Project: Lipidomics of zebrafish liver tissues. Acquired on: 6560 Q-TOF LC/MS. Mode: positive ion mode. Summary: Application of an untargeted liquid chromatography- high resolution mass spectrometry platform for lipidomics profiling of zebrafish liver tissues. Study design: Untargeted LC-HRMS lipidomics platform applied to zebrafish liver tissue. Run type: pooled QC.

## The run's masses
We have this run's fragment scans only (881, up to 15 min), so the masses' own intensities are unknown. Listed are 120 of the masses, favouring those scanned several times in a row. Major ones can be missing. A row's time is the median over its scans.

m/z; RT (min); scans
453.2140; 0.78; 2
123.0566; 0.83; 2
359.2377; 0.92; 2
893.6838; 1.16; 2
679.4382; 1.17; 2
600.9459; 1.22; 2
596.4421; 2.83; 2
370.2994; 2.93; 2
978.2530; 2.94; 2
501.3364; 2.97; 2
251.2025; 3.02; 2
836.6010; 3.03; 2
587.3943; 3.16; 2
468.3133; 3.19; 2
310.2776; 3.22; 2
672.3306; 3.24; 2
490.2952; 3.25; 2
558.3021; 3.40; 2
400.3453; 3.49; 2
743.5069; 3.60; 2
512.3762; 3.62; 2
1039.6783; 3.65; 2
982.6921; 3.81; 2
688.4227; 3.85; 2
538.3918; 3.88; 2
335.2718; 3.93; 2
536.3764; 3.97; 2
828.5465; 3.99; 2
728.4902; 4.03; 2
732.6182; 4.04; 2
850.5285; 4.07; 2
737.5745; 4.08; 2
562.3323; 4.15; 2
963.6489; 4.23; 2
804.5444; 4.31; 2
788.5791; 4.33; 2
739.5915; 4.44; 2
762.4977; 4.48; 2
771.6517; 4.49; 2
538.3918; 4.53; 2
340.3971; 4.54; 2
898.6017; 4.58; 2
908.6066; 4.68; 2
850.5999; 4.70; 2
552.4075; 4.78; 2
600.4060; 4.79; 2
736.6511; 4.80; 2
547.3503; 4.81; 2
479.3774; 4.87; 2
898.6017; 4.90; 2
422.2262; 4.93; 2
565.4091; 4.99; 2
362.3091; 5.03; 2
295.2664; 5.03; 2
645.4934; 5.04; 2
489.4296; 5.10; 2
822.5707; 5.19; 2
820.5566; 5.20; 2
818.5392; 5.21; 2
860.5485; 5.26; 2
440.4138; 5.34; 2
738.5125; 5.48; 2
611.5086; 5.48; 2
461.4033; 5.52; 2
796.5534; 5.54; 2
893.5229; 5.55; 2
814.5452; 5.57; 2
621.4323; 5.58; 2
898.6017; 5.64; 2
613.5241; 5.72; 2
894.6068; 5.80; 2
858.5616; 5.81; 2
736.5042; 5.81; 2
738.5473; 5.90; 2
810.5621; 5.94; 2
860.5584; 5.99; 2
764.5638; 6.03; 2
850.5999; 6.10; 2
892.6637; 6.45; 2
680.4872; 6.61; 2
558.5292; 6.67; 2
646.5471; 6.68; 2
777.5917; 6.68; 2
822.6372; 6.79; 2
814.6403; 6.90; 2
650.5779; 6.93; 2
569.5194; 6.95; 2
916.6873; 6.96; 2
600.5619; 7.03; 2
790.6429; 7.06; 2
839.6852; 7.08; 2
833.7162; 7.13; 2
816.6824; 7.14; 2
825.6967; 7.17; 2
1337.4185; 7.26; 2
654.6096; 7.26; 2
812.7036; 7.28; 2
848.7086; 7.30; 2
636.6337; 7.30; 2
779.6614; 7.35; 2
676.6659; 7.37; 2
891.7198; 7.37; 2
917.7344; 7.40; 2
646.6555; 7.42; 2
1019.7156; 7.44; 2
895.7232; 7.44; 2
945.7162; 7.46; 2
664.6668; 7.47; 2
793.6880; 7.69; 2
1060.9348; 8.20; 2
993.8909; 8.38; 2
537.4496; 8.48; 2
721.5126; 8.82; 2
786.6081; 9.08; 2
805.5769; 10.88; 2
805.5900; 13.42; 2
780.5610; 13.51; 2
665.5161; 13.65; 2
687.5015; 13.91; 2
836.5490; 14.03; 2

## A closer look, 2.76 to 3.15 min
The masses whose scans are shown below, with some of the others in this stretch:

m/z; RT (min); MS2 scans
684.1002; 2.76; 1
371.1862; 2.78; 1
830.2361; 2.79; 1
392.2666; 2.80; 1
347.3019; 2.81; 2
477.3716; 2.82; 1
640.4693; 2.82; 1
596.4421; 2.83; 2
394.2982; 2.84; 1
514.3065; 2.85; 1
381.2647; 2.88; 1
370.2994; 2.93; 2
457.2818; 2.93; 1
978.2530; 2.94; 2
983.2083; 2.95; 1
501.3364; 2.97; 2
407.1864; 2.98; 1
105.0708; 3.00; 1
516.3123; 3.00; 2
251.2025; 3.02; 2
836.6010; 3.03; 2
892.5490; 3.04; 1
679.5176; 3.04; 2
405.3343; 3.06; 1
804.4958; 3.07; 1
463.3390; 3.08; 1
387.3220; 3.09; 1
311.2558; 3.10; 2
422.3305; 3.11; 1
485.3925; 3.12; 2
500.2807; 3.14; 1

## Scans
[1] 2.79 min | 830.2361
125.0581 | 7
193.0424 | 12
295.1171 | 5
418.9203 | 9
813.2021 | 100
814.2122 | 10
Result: Tentatively O=C1OCCOCCOC(=O)c2ccc(cc2)C(=O)OCCOC(=O)c2ccc(cc2)C(=O)OCCOC(=O)c2ccc(cc2)C(=O)OCCOC(=O)c2ccc1cc2 (C42H36O17, [M+NH4]+). (p = 0.51).
Assigned peaks: m/z 295.1171 C15H19O6+; m/z 813.2021 C42H37O17+
Possible structures for C42H36O17 [M+NH4]+ (probability): O=C1OCCOCCOC(=O)c2ccc(cc2)C(=O)OCCOC(=O)c2ccc(cc2)C(=O)OCCOC(=O)c2ccc(cc2)C(=O)OCCOC(=O)c2ccc1cc2: 0.51; not listed: 0.49

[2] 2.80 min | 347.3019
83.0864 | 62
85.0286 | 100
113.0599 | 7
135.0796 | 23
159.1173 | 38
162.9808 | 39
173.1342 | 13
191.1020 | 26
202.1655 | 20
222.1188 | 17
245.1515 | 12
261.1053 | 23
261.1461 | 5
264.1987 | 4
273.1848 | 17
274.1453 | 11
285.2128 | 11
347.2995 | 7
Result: Fragments with one fitting formula: 113.0599 C6H9O2+, 85.0286 C4H5O2+, 83.0864 C6H11+.

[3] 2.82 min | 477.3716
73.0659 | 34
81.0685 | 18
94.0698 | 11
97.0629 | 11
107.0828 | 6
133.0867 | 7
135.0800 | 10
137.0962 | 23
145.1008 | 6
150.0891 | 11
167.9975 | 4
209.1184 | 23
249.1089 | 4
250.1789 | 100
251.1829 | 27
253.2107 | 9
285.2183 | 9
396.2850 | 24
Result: Fragments with one fitting formula: 145.1008 C11H13+, 137.0962 C9H13O+, 133.0867 C6H13O3+.

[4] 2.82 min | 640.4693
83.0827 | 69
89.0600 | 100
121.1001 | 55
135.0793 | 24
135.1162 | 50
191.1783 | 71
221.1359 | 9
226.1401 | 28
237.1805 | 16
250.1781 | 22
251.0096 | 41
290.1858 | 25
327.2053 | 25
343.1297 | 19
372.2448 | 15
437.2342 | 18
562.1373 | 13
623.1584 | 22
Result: Fragments with one fitting formula: 135.1162 C10H15+, 89.0600 C4H9O2+. Possible markers: 89.0600 (polyethylene glycol unit).

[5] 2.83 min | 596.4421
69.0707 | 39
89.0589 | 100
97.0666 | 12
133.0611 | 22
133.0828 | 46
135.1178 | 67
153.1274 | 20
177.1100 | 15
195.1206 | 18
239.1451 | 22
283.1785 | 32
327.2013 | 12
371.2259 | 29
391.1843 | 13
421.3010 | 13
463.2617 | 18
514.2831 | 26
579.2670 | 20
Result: Ion formula probably C30H62NO10+. (p = 0.57).
Assigned peaks: m/z 69.0707 C5H9+; m/z 89.0589 C4H9O2+; m/z 135.1178 C10H15+; m/z 153.1274 C10H17O+; m/z 283.1785 C15H25NO4+•; m/z 327.2013 C14H31O8+; m/z 371.2259 C16H35O9+

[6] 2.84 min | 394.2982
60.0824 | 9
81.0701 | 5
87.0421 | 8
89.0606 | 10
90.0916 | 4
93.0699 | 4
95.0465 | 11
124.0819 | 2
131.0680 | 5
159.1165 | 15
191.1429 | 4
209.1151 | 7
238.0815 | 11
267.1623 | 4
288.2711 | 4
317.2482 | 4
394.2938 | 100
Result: Ion formula probably C23H40NO4+.

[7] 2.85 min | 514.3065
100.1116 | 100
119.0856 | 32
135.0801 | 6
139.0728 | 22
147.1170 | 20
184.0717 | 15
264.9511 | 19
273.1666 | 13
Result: Fragments with one fitting formula: 147.1170 C11H15+, 119.0856 C9H11+, 100.1116 C6H14N+.

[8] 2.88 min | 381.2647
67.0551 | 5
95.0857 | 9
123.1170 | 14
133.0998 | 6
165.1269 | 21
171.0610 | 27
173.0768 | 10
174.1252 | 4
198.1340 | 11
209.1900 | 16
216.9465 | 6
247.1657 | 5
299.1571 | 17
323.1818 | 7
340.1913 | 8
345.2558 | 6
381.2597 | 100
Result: Ion formula probably C20H38NaO5+. This ion alone may not settle the call.

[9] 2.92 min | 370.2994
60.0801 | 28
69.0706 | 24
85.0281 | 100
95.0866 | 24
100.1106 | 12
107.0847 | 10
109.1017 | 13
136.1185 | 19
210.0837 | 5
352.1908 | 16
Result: C21H40NO4+; most likely C21H40NO4 as [M]+. No structure assigned. (p = 0.82).
Assigned peaks: m/z 60.0801 C3H10N+; m/z 69.0706 C5H9+; m/z 85.0281 C4H5O2+; m/z 107.0847 C8H11+; m/z 109.1017 C8H13+

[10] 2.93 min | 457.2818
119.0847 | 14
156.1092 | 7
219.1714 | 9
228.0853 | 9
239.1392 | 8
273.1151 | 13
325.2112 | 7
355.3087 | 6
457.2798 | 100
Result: Ion formula probably C22H42NaO8+. This ion alone may not settle the call.

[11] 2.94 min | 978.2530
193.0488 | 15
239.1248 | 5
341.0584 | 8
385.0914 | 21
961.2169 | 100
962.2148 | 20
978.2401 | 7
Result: Composition C50H44NO20+; not identified further. (p = 0.94).
Assigned peaks: m/z 193.0488 C10H9O4+; m/z 385.0914 C20H17O8+; m/z 961.2169 C50H41O20+; m/z 962.2148 C49H40NO20+; m/z 978.2401 precursor

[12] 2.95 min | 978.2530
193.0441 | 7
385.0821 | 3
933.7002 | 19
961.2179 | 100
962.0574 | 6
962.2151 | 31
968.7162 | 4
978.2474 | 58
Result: Composition C50H44NO20+; not identified further. A better scan would help confirm this. (p = 0.92).
Assigned peaks: m/z 961.2179 C50H41O20+; m/z 962.2151 C49H40NO20+; m/z 978.2474 precursor

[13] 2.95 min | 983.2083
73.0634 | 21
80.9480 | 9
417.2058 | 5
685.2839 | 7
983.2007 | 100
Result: Composition C50H40NaO20+; not identified further. This ion alone may not settle the call.

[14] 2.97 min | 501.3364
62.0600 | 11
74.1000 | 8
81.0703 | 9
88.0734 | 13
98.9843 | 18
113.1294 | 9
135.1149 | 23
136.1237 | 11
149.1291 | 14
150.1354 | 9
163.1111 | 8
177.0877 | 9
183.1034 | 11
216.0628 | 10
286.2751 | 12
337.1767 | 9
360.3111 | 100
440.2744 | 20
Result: Ion formula probably C29H45N2O5+.

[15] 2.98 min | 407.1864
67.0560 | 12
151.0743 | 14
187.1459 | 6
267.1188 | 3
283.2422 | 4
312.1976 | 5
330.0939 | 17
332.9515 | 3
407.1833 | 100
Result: Ion formula probably C25H27O5+. A better scan would help confirm this.

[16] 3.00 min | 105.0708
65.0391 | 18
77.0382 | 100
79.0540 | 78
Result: Composition C8H9+; not identified further. (p = 0.99).
Assigned peaks: m/z 65.0391 C5H5+; m/z 77.0382 C6H5+; m/z 79.0540 C6H7+

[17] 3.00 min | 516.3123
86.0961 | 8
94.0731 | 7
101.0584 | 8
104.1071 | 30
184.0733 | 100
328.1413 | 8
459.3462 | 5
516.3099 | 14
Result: lysophosphatidylcholine; LPC 18:4; C26H46NO7P; [M+H]+. The chain is known only by its carbons and double bonds.
Assigned peaks: m/z 86.0961 C5H12N+; m/z 104.1071 C5H14NO+; m/z 184.0733 C5H15NO4P+; m/z 516.3099 precursor

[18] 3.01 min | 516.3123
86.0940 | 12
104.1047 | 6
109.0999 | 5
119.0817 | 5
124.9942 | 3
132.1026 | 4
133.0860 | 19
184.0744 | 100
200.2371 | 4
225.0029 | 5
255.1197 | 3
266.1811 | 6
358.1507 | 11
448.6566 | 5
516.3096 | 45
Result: A weak lead: LPC 18:4, C26H46NO7P, [M+H]+. A better scan would help confirm this. (p = 0.65).
Assigned peaks: m/z 200.2371 C13H30N+; m/z 516.3096 precursor

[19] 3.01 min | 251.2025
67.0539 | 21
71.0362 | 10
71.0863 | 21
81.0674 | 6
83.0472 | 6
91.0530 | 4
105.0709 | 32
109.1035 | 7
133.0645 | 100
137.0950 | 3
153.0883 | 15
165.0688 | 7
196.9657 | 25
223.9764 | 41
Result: Ion formula probably C16H27O2+. This spectrum alone may not be enough to confirm it. (p = 0.77).
Assigned peaks: m/z 67.0539 C5H7+; m/z 71.0863 C5H11+; m/z 133.0645 C9H9O+

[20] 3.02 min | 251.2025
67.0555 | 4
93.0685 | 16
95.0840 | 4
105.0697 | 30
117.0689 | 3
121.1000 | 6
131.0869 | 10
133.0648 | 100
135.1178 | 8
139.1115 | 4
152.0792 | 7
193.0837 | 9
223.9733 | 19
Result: Ion formula probably C16H27O2+. This spectrum alone may not be enough to confirm it. (p = 0.76).
Assigned peaks: m/z 105.0697 C8H9+; m/z 121.1000 C9H13+; m/z 133.0648 C9H9O+; m/z 139.1115 C9H15O+

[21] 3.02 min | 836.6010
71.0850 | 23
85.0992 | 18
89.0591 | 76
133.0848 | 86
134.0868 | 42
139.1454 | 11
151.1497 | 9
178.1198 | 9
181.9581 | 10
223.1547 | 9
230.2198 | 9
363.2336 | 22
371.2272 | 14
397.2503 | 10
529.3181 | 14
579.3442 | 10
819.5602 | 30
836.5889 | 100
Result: Tentatively CCCCCCCCCCOCCOCCOCCOCCOCCOCCOCCOCCOCCOCCOCCOCCOCCOCCOCCO or a related isomer (C40H82O16, [M+NH4]+). (p = 0.50).
Assigned peaks: m/z 71.0850 C5H11+; m/z 89.0591 C4H9O2+; m/z 133.0848 C6H13O3+; m/z 223.1547 C10H23O5+; m/z 363.2336 C25H31O2+; m/z 371.2272 C16H35O9+; m/z 397.2503 C29H33O+; m/z 836.5889 precursor
Possible structures for C40H82O16 [M+NH4]+ (probability): CCCCCCCCCCOCCOCCOCCOCCOCCOCCOCCOCCOCCOCCOCCOCCOCCOCCOCCO: 0.34; not listed: 0.66

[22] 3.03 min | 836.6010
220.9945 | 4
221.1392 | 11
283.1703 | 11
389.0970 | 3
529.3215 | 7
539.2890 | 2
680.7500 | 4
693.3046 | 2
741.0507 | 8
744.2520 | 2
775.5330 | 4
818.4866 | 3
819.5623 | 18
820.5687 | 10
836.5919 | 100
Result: Ion formula probably C40H86NO16+. A better scan would help confirm this. (p = 0.75).
Assigned peaks: m/z 221.1392 C10H21O5+; m/z 283.1703 C19H23O2+; m/z 819.5623 C40H83O16+; m/z 836.5919 precursor

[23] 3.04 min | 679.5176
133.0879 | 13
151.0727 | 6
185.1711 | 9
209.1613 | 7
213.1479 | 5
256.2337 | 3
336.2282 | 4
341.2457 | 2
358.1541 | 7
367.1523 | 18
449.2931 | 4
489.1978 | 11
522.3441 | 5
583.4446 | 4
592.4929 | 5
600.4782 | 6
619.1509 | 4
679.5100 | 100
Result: Ion formula probably C40H71O8+. A better scan would help confirm this.

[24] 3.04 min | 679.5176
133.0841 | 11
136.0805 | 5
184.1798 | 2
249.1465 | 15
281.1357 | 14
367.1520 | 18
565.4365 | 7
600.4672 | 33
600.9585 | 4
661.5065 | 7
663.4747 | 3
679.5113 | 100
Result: Ion formula probably C40H71O8+. A better scan would help confirm this.

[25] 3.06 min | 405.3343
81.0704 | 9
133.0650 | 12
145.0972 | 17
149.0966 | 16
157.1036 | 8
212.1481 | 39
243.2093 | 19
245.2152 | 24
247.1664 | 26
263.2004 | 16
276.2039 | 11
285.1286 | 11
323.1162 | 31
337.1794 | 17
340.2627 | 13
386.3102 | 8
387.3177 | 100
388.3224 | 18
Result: Fragments with one fitting formula: 149.0966 C10H13O+, 81.0704 C6H9+.

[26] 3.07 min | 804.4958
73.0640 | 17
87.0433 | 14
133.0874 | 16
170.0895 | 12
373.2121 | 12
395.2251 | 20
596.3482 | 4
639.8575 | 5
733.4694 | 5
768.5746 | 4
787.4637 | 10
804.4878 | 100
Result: Precursor loses NH3 to 787.4637. Fragments with one fitting formula: 87.0433 C4H7O2+.

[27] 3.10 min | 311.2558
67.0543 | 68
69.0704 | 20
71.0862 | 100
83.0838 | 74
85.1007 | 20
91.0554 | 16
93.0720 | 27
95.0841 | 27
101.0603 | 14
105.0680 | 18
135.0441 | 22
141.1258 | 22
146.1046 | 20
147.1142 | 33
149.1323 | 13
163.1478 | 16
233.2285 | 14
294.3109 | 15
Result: Fragments with one fitting formula: 163.1478 C12H19+, 101.0603 C5H9O2+, 85.1007 C6H13+, 71.0862 C5H11+, 69.0704 C5H9+, 67.0543 C5H7+.

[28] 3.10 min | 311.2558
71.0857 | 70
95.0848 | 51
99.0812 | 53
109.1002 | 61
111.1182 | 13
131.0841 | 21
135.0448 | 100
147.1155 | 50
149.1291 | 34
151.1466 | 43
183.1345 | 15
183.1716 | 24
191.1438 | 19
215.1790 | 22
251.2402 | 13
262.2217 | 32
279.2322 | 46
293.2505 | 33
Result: Fragments with one fitting formula: 99.0812 C6H11O+, 95.0848 C7H11+, 71.0857 C5H11+.

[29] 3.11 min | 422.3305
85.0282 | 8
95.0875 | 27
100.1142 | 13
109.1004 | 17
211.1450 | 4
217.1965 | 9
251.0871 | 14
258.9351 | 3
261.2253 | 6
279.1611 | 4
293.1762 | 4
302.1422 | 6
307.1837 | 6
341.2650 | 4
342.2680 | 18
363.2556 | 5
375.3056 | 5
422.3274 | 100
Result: Ion formula probably C25H44NO4+.

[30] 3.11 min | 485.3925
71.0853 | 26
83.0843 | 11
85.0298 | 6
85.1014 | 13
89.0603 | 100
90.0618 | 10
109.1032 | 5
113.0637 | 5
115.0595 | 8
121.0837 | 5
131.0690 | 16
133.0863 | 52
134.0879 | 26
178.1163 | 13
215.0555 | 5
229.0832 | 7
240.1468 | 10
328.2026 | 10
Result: Fragments with one fitting formula: 133.0863 C6H13O3+, 89.0603 C4H9O2+, 85.1014 C6H13+, 71.0853 C5H11+. Possible markers: 133.0863 (polyethylene glycol unit), 89.0603 (polyethylene glycol unit).

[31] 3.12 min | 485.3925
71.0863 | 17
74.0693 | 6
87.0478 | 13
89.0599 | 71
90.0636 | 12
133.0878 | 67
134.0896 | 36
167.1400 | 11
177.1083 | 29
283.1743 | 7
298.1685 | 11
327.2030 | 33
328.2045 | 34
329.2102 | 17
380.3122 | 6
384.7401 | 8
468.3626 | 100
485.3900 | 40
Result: Ion formula probably C34H49N2+.

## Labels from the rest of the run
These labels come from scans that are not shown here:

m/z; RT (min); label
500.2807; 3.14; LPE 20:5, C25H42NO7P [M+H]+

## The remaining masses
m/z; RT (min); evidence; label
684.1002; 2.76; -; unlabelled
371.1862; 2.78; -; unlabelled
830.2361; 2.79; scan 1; tentatively O=C1OCCOCCOC(=O)c2ccc(cc2)C(=O)OCCOC(=O)c2ccc(cc2)C(=O)OCCOC(=O)c2ccc(cc2)C(=O)OCCOC(=O)c2ccc1cc2, C42H36O17 [M+NH4]+, usually a lab contaminant
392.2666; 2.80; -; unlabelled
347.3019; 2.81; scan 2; unlabelled
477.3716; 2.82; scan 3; unlabelled
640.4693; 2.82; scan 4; unlabelled
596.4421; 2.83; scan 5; tentatively C30H62NO10+
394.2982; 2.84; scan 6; tentatively C23H40NO4+
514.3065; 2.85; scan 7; unlabelled
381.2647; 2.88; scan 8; tentatively C20H38NaO5+
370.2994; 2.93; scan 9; probably C21H40NO4 [M]+
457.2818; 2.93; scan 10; tentatively C22H42NaO8+
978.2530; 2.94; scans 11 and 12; C50H44NO20+
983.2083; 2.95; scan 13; probably C50H40NaO20+
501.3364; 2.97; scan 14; tentatively C29H45N2O5+
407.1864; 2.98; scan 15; tentatively C25H27O5+
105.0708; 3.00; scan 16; C8H9+
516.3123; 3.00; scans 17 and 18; LPC 18:4, C26H46NO7P [M+H]+
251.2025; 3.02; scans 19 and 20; tentatively C16H27O2+
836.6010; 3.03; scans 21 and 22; tentatively CCCCCCCCCCOCCOCCOCCOCCOCCOCCOCCOCCOCCOCCOCCOCCOCCOCCOCCO or an isomer, C40H82O16 [M+NH4]+, usually a lab contaminant
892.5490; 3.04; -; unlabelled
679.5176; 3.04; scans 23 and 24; tentatively C40H71O8+
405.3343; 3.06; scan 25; unlabelled
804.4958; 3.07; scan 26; unlabelled
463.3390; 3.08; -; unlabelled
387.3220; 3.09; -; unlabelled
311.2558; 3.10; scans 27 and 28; unlabelled
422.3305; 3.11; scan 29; tentatively C25H44NO4+
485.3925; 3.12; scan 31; tentatively C34H49N2+